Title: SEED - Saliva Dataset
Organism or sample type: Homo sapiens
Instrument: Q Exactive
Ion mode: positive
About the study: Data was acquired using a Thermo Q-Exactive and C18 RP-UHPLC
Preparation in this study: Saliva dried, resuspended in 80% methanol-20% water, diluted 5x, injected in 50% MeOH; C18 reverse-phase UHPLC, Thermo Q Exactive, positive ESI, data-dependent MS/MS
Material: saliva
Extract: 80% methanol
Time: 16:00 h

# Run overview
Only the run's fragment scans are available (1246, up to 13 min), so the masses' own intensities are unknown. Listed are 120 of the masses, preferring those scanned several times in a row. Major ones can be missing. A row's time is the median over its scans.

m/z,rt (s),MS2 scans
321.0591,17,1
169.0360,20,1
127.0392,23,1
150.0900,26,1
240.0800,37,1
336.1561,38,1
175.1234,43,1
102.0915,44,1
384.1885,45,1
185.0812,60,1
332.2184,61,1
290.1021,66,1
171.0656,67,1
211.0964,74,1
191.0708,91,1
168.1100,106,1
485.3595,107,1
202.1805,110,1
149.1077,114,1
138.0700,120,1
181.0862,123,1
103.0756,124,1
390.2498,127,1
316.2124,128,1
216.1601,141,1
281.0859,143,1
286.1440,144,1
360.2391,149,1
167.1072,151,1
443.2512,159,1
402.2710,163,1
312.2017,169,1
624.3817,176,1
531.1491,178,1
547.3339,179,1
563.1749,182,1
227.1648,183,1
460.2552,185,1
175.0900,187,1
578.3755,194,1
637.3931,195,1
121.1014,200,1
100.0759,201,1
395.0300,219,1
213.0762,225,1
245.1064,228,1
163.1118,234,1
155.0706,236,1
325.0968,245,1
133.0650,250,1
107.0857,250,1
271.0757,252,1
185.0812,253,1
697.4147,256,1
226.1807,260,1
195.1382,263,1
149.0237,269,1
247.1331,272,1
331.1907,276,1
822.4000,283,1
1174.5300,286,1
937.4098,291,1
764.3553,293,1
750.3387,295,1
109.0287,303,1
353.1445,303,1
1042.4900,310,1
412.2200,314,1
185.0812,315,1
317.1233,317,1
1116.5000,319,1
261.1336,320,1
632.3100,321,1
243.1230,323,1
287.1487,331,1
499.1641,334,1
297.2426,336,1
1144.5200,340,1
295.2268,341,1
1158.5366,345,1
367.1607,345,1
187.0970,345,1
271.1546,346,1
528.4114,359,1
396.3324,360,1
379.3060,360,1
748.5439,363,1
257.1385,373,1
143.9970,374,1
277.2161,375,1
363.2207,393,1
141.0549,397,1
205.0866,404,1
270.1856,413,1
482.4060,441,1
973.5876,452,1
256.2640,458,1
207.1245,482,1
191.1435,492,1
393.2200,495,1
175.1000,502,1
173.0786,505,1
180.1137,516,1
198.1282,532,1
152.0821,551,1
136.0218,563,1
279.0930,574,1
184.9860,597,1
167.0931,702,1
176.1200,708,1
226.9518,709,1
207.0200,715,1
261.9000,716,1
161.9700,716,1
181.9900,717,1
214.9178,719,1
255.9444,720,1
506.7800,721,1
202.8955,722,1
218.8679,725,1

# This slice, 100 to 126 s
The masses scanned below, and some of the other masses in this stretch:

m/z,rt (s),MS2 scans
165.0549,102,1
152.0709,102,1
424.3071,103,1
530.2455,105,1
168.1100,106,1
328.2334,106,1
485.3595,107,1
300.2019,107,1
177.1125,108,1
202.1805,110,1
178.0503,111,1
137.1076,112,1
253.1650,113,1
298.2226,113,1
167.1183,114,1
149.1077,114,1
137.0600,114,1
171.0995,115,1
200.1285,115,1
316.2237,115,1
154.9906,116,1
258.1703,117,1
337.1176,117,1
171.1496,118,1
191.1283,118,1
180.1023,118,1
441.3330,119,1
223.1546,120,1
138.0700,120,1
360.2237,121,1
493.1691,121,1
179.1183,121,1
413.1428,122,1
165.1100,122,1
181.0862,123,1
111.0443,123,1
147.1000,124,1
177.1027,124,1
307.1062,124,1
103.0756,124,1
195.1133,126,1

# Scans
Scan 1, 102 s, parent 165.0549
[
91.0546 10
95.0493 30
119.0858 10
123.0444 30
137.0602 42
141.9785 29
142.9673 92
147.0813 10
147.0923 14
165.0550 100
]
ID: Composition C9H9O3+; not identified further.

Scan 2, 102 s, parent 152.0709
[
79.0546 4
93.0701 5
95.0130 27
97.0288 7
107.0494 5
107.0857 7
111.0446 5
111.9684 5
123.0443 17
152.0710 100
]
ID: Composition C8H10NO2+; not identified further. Estimated probability 1.00.
Annotated peaks:
  152.0710 = C8H10NO2+ precursor
  123.0443 = C7H7O2+ (loss of CH3N)
  111.0446 = C6H7O2+ (loss of C2H3N)
  107.0494 = C7H7O+ (loss of CH3NO)
  97.0288 = C5H5O2+ (loss of C3H5N)
  95.0130 = C5H3O2+ (loss of C3H7N)
  93.0701 = C7H9+ (loss of CHNO2)
  79.0546 = C6H7+ (loss of C2H3NO2)

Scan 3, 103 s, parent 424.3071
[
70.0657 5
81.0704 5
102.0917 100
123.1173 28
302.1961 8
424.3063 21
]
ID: C24H42NO5+; most likely C24H41NO5 as [M+H]+. No structure assigned. Estimated probability 0.88.
Annotated peaks:
  424.3063 = C24H42NO5+ precursor
  302.1961 = C15H28NO5+
  123.1173 = C9H15+
  102.0917 = C5H12NO+
  81.0704 = C6H9+
  70.0657 = C4H8N+

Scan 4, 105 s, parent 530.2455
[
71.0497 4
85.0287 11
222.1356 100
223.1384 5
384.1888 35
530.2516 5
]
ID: C22H36N5O10+; most likely C22H35N5O10 as [M+H]+. No structure assigned. Estimated probability 0.97. Likely class: Fatty Acyls.
Chance of each structure for C22H35N5O10 [M+H]+:
  CC(CCNc1ncnc2[nH]cnc12)COC1OC(COC2OC(C)C(O)C(O)C2O)C(O)C(O)C1O (in silico), p=0.10
  something else, p=0.90
Annotated peaks:
  530.2516 = C22H36N5O10+ precursor
  384.1888 = C16H26N5O6+
  222.1356 = C10H16N5O+
  85.0287 = C4H5O2+
  71.0497 = C4H7O+

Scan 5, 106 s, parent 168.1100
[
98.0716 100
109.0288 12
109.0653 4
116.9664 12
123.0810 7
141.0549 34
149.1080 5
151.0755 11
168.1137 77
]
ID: Unknown.

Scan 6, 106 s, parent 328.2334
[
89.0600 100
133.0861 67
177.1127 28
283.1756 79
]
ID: [M+NH4]+ of C14H30O7; best candidate, uncertain: CCOCCOCCOCCOCCOCCOCCO. Estimated probability 0.63. Likely class: Organooxygen compounds.
Chance of each structure for C14H30O7 [M+NH4]+:
  CCOCCOCCOCCOCCOCCOCCO, p=0.63
  something else, p=0.37
Annotated peaks:
  283.1756 = C12H27O7+ (loss of C2H7N)
  177.1127 = C8H17O4+
  133.0861 = C6H13O3+
  89.0600 = C4H9O2+

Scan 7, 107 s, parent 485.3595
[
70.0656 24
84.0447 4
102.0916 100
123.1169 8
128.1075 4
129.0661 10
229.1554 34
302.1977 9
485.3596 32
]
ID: C26H49N2O6+; most likely C26H48N2O6 as [M+H]+. No structure assigned. Estimated probability 0.97.
Chance of each structure for C26H48N2O6 [M+H]+:
  CC1(C)CC(OC(=O)CCC(=O)OC2CC(C)(C)N(CCO)C(C)(C)C2)CC(C)(C)N1CCO, p=0.45
  CC(O)N1C(C)(C)CC(OC(=O)CCC(=O)OC2CC(C)(C)N(C(C)O)C(C)(C)C2)CC1(C)C, p=0.16
  CCON1C(C)(C)CC(OC(=O)CCC(=O)OC2CC(C)(C)N(OCC)C(C)(C)C2)CC1(C)C, p=0.13
  CC1(C)CC(C(CC(=O)O)(C(=O)O)C2CC(C)(C)N(CCO)C(C)(C)C2)CC(C)(C)N1CCO, p=0.04
  something else, p=0.22
Annotated peaks:
  485.3596 = C26H49N2O6+ precursor
  302.1977 = C15H28NO5+
  229.1554 = C11H21N2O3+
  129.0661 = C5H9N2O2+
  128.1075 = C7H14NO+
  123.1169 = C9H15+
  102.0916 = C5H12NO+
  84.0447 = C4H6NO+
  70.0656 = C4H8N+

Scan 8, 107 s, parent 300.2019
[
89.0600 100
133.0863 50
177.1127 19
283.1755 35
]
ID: [M+NH4]+ of C12H26O7; best candidate, uncertain: Hexaethylene glycol, OCCOCCOCCOCCOCCOCCO. Estimated probability 0.62. Likely class: Organooxygen compounds.
Chance of each structure for C12H26O7 [M+NH4]+:
  Hexaethylene glycol, OCCOCCOCCOCCOCCOCCO, p=0.62
  something else, p=0.38
Annotated peaks:
  283.1755 = C12H27O7+ (loss of NH3)
  133.0863 = C6H13O3+
  89.0600 = C4H9O2+

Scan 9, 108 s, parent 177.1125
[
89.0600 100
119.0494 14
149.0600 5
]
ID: Composition C8H17O4+; not identified further. Estimated probability 1.00.
Annotated peaks:
  89.0600 = C4H9O2+ (loss of C4H8O2)

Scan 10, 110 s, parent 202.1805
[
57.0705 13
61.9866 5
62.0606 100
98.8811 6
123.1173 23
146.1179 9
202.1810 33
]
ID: [M+H]+ of C11H23NO2, probably 4-Hydroxy-1-(2-hydroxyethyl)-2,2,6,6-tetramethylpiperidine, CC1(C)CC(O)CC(C)(C)N1CCO. Estimated probability 0.84.
Chance of each structure for C11H23NO2 [M+H]+:
  4-Hydroxy-1-(2-hydroxyethyl)-2,2,6,6-tetramethylpiperidine, CC1(C)CC(O)CC(C)(C)N1CCO, p=0.84
  something else, p=0.16
Annotated peaks:
  202.1810 = C11H24NO2+ precursor
  146.1179 = C7H16NO2+ (loss of C4H8)
  123.1173 = C9H15+
  62.0606 = C2H8NO+
  57.0705 = C4H9+

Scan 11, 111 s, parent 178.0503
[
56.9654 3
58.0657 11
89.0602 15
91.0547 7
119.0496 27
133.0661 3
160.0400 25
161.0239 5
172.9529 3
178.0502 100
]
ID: Composition C9H8NO3+; not identified further. Estimated probability 1.00.
Annotated peaks:
  178.0502 = C9H8NO3+ precursor
  161.0239 = C9H5O3+ (loss of NH3)
  160.0400 = C9H6NO2+ (loss of H2O)
  119.0496 = C8H7O+ (loss of CHNO2)
  91.0547 = C7H7+ (loss of C2HNO3)

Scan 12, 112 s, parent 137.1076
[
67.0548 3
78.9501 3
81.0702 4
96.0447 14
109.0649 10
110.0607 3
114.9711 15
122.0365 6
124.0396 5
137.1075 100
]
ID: Best ion formula, uncertain: C8H13N2+.

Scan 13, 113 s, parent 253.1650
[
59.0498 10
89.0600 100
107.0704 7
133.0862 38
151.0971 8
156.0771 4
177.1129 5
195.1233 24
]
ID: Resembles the [M+H]+ spectrum of Tetraethyleneglycol monobutyl ether (CCCCOCCOCCOCCOCCO, m/z 251.1853); the precursor differs by +O -CH2. 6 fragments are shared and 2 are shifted. Likely C11H24O6, observed as [M+H]+. The link is tentative.
Annotated peaks:
  195.1233 = C8H19O5+ (loss of C3H6O)
  177.1129 = C8H17O4+ (loss of C3H8O2)
  151.0971 = C6H15O4+
  133.0862 = C6H13O3+
  107.0704 = C4H11O3+
  89.0600 = C4H9O2+
  59.0498 = C3H7O+

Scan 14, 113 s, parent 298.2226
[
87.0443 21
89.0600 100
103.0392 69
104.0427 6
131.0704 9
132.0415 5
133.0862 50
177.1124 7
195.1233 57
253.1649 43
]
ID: Best ion formula, uncertain: C13H32NO6+. Estimated probability 0.57.
Annotated peaks:
  253.1649 = C11H25O6+ (loss of C2H7N)
  195.1233 = C8H19O5+
  133.0862 = C6H13O3+
  131.0704 = C6H11O3+
  103.0392 = C4H7O3+
  89.0600 = C4H9O2+
  87.0443 = C4H7O2+

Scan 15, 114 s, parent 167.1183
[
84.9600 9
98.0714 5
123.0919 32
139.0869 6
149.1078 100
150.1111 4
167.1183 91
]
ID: C9H15N2O+; most likely C9H14N2O as [M+H]+. No structure assigned. Estimated probability 0.85.
Annotated peaks:
  167.1183 = C9H15N2O+ precursor
  149.1078 = C9H13N2+ (loss of H2O)
  139.0869 = C7H11N2O+ (loss of C2H4)
  123.0919 = C7H11N2+ (loss of C2H4O)

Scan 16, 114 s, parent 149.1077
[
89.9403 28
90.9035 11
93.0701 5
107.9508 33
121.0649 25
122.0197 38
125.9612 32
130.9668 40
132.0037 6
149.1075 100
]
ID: Composition C9H13N2+; not identified further. Another ion of the same compound would help confirm this.

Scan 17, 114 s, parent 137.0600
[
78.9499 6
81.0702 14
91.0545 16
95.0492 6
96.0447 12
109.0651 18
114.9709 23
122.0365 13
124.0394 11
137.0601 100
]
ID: C8H9O2+; most likely C8H8O2 as [M+H]+. No structure assigned. Estimated probability 0.72.
Annotated peaks:
  137.0601 = C8H9O2+ precursor
  122.0365 = C7H6O2+•
  109.0651 = C7H9O+ (loss of CO)
  95.0492 = C6H7O+ (loss of C2H2O)
  91.0545 = C7H7+ (loss of CH2O2)
  81.0702 = C6H9+ (loss of C2O2)

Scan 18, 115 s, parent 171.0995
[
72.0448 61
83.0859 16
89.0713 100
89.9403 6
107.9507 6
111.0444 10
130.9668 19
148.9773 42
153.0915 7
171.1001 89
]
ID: Low-mass fragments fit 111.0444 C6H7O2+.

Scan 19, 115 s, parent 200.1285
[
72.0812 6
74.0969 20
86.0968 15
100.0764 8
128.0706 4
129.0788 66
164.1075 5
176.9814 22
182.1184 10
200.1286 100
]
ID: Composition C10H18NO3+; not identified further. Estimated probability 0.96.
Annotated peaks:
  200.1286 = C10H18NO3+ precursor
  182.1184 = C10H16NO2+ (loss of H2O)
  164.1075 = C10H14NO+ (loss of 2 H2O)
  128.0706 = C6H10NO2+ (loss of C4H8O)
  100.0764 = C5H10NO+
  86.0968 = C5H12N+
  74.0969 = C4H12N+
  72.0812 = C4H10N+

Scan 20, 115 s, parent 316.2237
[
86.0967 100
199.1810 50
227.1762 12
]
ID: C15H30N3O4+; most likely C15H29N3O4 as [M+H]+. No structure assigned. Estimated probability 1.00. Likely class: Polypeptides.
Chance of each structure for C15H29N3O4 [M+H]+:
  Ile-Ile-Ala, CCC(C)C(N)C(=O)NC(C(=O)NC(C)C(=O)O)C(C)CC, p=0.09
  Leu-Leu-Ala, CC(C)CC(N)C(=O)NC(CC(C)C)C(=O)NC(C)C(=O)O, p=0.06
  Ile-Leu-Ala, CCC(C)C(N)C(=O)NC(CC(C)C)C(=O)NC(C)C(=O)O, p=0.06
  Leu-Ile-Ala, CCC(C)C(NC(=O)C(N)CC(C)C)C(=O)NC(C)C(=O)O, p=0.05
  something else, p=0.74
Annotated peaks:
  227.1762 = C12H23N2O2+ (loss of C3H7NO2)
  199.1810 = C11H23N2O+
  86.0967 = C5H12N+

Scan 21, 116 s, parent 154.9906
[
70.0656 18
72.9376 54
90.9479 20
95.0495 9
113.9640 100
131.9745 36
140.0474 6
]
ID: Likely inorganic or metal-containing ion. Estimated probability 0.80.

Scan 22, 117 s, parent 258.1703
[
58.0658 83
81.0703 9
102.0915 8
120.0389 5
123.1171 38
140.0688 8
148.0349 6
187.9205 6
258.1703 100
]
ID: C13H24NO4+; most likely C13H23NO4 as [M+H]+. No structure assigned. Estimated probability 0.97.
Chance of each structure for C13H23NO4 [M+H]+:
  4-oxo-4-(2,2,6,6-tetramethylpiperidin-4-yl)oxybutanoic acid, CC1(C)CC(OC(=O)CCC(=O)O)CC(C)(C)N1, p=0.39
  COC(=O)CC(=O)OC1CC(C)(C)NC(C)(C)C1, p=0.07
  something else, p=0.54
Annotated peaks:
  258.1703 = C13H24NO4+ precursor
  123.1171 = C9H15+
  102.0915 = C5H12NO+
  81.0703 = C6H9+
  58.0658 = C3H8N+

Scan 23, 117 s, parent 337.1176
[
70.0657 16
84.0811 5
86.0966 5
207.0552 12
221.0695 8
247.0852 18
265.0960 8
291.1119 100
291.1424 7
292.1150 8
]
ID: Precursor loses CH2O2 to 291.1119. Low-mass fragments fit 86.0966 C5H12N+, 70.0657 C4H8N+. Possible markers: 70.0657 (proline immonium).

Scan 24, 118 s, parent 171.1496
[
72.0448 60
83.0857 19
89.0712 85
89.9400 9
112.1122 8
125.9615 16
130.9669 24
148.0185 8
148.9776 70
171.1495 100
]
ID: [M+H]+ of C9H18N2O; best candidate, uncertain: 3-Cyclohexyl-1,1-dimethylurea, CN(C)C(=O)NC1CCCCC1. Estimated probability 0.59.
Chance of each structure for C9H18N2O [M+H]+:
  3-Cyclohexyl-1,1-dimethylurea, CN(C)C(=O)NC1CCCCC1, p=0.59
  something else, p=0.41
Annotated peaks:
  171.1495 = C9H19N2O+ precursor
  112.1122 = C7H14N+ (loss of C2H5NO)
  89.0712 = C3H9N2O+ (loss of C6H10)
  83.0857 = C6H11+ (loss of C3H8N2O)
  72.0448 = C3H6NO+ (loss of C6H13N)

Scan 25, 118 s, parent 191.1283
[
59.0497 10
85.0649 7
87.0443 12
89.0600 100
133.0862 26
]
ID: Composition C9H19O4+; not identified further. Estimated probability 1.00.
Chance of each structure for C9H18O4 [M+H]+:
  2-[2-(2-prop-1-en-2-yloxyethoxy)ethoxy]ethanol, C=C(C)OCCOCCOCCO, p=0.14
  2,2-dimethyl-1,3,6,9-tetraoxacycloundecane, CC1(C)OCCOCCOCCO1, p=0.12
  2-methyl-1,4,7,10-tetraoxacyclododecane, CC1COCCOCCOCCO1, p=0.04
  something else, p=0.70
Annotated peaks:
  133.0862 = C6H13O3+ (loss of C3H6O)
  89.0600 = C4H9O2+
  87.0443 = C4H7O2+
  85.0649 = C5H9O+
  59.0497 = C3H7O+

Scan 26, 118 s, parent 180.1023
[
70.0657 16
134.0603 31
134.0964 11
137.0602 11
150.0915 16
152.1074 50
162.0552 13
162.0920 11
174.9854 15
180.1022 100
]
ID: C10H14NO2+; most likely C10H13NO2 as [M+H]+. No structure assigned. Estimated probability 0.74.
Annotated peaks:
  180.1022 = C10H14NO2+ precursor
  162.0920 = C10H12NO+ (loss of H2O)
  152.1074 = C9H14NO+ (loss of CO)
  150.0915 = C9H12NO+ (loss of CH2O)
  137.0602 = C8H9O2+ (loss of C2H5N)
  134.0964 = C9H12N+ (loss of CH2O2)
  134.0603 = C8H8NO+ (loss of C2H6O)
  70.0657 = C4H8N+

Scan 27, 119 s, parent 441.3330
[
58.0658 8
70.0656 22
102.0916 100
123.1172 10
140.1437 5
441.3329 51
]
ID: C24H45N2O5+; most likely C24H44N2O5 as [M+H]+. No structure assigned. Estimated probability 0.90.
Annotated peaks:
  441.3329 = C24H45N2O5+ precursor
  140.1437 = C9H18N+
  123.1172 = C9H15+
  102.0916 = C5H12NO+
  70.0656 = C4H8N+
  58.0658 = C3H8N+

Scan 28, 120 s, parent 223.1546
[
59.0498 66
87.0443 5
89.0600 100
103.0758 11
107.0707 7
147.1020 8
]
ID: [M+H]+ of C10H22O5; probably Tetraglyme, COCCOCCOCCOCCOC or a near isomer. Estimated probability 0.72. Likely class: Organooxygen compounds.
Chance of each structure for C10H22O5 [M+H]+:
  Tetraglyme, COCCOCCOCCOCCOC, p=0.35
  CC(O)COC(C)COCCOCCO (in silico), p=0.04
  something else, p=0.61
Annotated peaks:
  147.1020 = C7H15O3+ (loss of C3H8O2)
  107.0707 = C4H11O3+
  103.0758 = C5H11O2+
  89.0600 = C4H9O2+
  87.0443 = C4H7O2+
  59.0498 = C3H7O+

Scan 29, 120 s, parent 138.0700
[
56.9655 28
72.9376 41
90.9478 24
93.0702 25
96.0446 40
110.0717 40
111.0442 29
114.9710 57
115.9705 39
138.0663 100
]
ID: Unassigned.

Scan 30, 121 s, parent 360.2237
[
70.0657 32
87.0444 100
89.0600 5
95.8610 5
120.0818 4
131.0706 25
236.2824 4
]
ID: Low-mass fragments fit 131.0706 C6H11O3+, 87.0444 C4H7O2+, 70.0657 C4H8N+. Possible markers: 70.0657 (proline immonium).

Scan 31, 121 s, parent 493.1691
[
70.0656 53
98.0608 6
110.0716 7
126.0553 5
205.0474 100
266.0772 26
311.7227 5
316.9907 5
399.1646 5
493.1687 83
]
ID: Low-mass fragments fit 126.0553 C6H8NO2+, 110.0716 C5H8N3+, 98.0608 C5H8NO+, 70.0656 C4H8N+. Possible markers: 70.0656 (proline immonium). Formula candidates: C20H25N6O9+, score 0.11.

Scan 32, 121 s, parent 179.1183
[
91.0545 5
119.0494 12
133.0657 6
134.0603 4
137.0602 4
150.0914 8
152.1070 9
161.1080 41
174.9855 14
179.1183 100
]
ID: Composition C10H15N2O+; not identified further. Estimated probability 0.92.
Annotated peaks:
  179.1183 = C10H15N2O+ precursor
  161.1080 = C10H13N2+ (loss of H2O)
  152.1070 = C9H14NO+ (loss of HCN)
  150.0914 = C9H12NO+ (loss of CH3N)
  134.0603 = C8H8NO+ (loss of C2H7N)
  133.0657 = C9H9O+ (loss of CH6N2)
  119.0494 = C8H7O+ (loss of C2H8N2)
  91.0545 = C7H7+ (loss of C3H8N2O)

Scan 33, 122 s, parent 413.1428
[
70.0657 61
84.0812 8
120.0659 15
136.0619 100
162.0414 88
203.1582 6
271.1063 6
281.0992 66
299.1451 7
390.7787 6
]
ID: [M+H]+ of C15H20N6O8, probably N6-Threonylcarbamoyladenosine, CC(O)C(NC(=O)Nc1ncnc2c1ncn2C1OC(CO)C(O)C1O)C(=O)O. Estimated probability 0.73. Likely class: Purine nucleosides.
Chance of each structure for C15H20N6O8 [M+H]+:
  N6-Threonylcarbamoyladenosine, CC(O)C(NC(=O)Nc1ncnc2c1ncn2C1OC(CO)C(O)C1O)C(=O)O, p=0.73
  something else, p=0.27
Annotated peaks:
  162.0414 = C6H4N5O+
  136.0619 = C5H6N5+ protonated adenine
  120.0659 = C4H10NO3+
  84.0812 = C5H10N+
  70.0657 = C4H8N+

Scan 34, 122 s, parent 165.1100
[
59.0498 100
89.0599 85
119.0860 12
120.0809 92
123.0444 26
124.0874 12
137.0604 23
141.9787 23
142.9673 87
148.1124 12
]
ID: Low-mass fragments fit 89.0599 C4H9O2+. Possible markers: 89.0599 (polyethylene glycol unit).

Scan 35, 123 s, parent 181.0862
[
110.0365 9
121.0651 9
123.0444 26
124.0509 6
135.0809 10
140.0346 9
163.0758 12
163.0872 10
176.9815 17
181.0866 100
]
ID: C10H13O3+; most likely C10H12O3 as [M+H]+. No structure assigned. Estimated probability 0.82.
Annotated peaks:
  181.0866 = C10H13O3+ precursor
  163.0758 = C10H11O2+ (loss of H2O)
  135.0809 = C9H11O+ (loss of CH2O2)
  123.0444 = C7H7O2+ (loss of C3H6O)
  121.0651 = C8H9O+ (loss of C2H4O2)
  110.0365 = C6H6O2+•

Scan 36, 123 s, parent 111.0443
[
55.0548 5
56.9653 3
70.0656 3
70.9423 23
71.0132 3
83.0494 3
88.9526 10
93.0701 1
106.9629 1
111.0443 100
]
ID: Precursor loses CO to 83.0494. Low-mass fragments fit 83.0494 C5H7O+, 71.0132 C3H3O2+, 55.0548 C4H7+.

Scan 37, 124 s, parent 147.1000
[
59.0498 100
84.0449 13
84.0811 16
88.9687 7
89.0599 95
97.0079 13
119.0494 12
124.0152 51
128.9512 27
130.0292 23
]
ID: Low-mass fragments fit 89.0599 C4H9O2+. Possible markers: 89.0599 (polyethylene glycol unit).

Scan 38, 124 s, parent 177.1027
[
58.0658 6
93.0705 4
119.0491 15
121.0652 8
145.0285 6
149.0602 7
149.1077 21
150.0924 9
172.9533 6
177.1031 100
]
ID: C10H13N2O+; most likely C10H12N2O as [M+H]+. No structure assigned. Estimated probability 0.86.
Chance of each structure for C10H12N2O [M+H]+:
  6-methyl-5,6,7,8-tetrahydroquinazoline-4-carbaldehyde, CC1CCc2ncnc(C=O)c2C1, p=0.24
  something else, p=0.76
Annotated peaks:
  177.1031 = C10H13N2O+ precursor
  150.0924 = C9H12NO+ (loss of HCN)
  149.1077 = C9H13N2+ (loss of CO)
  121.0652 = C8H9O+ (loss of C2H4N2)
  119.0491 = C8H7O+ (loss of C2H6N2)
  93.0705 = C7H9+ (loss of C3H4N2O)
  58.0658 = C3H8N+

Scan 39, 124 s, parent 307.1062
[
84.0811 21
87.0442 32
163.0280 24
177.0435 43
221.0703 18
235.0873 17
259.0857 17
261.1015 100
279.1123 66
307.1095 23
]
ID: Likely metal adduct ion. Estimated probability 0.57.

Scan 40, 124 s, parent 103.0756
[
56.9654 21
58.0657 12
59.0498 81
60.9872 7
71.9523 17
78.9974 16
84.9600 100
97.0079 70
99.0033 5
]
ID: Composition C5H11O2+; not identified further. Much of the strong signal is not assigned to this ion.

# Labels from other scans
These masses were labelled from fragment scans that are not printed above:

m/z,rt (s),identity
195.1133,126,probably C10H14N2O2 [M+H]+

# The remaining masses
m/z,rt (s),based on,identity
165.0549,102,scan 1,probably C9H9O3+
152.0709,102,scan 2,C8H10NO2+
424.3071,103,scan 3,probably C24H41NO5 [M+H]+
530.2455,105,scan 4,probably C22H35N5O10 [M+H]+
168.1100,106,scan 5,not assigned
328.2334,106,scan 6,"tentatively CCOCCOCCOCCOCCOCCOCCO, C14H30O7 [M+NH4]+, usually a lab contaminant"
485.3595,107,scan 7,probably C26H48N2O6 [M+H]+
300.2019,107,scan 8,"tentatively Hexaethylene glycol, C12H26O7 [M+NH4]+, usually a lab contaminant"
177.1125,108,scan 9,C8H17O4+
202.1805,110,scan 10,"likely 4-Hydroxy-1-(2-hydroxyethyl)-2,2,6,6-tetramethylpiperidine, C11H23NO2 [M+H]+, usually a lab contaminant"
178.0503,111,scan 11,C9H8NO3+
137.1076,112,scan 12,tentatively C8H13N2+
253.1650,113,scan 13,probably C11H24O6 [M+H]+
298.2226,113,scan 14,tentatively C13H32NO6+
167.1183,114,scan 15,probably C9H14N2O [M+H]+
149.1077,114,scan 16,probably C9H13N2+
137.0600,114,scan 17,probably C8H8O2 [M+H]+
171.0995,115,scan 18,not assigned
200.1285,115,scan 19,C10H18NO3+
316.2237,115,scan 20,probably C15H29N3O4 [M+H]+
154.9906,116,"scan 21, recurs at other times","probably an inorganic or metal-containing ion (perhaps background, or a peak's tail)"
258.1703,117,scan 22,probably C13H23NO4 [M+H]+
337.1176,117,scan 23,not assigned
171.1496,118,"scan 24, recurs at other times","tentatively 3-Cyclohexyl-1,1-dimethylurea, C9H18N2O [M+H]+ (perhaps background, or a peak's tail)"
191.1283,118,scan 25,C9H19O4+
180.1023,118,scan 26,probably C10H13NO2 [M+H]+
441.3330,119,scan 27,probably C24H44N2O5 [M+H]+
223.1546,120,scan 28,"likely Tetraglyme or an isomer, C10H22O5 [M+H]+, usually a lab contaminant"
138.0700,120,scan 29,not assigned
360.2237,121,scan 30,not assigned
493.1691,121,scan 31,not assigned
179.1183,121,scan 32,C10H15N2O+
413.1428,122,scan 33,"likely N6-Threonylcarbamoyladenosine, C15H20N6O8 [M+H]+"
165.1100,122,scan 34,not assigned
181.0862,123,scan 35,probably C10H12O3 [M+H]+
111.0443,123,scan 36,not assigned
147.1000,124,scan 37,not assigned
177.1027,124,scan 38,probably C10H12N2O [M+H]+
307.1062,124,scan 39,probably a metal adduct ion
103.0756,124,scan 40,probably C5H11O2+ (the spectrum may be mixed)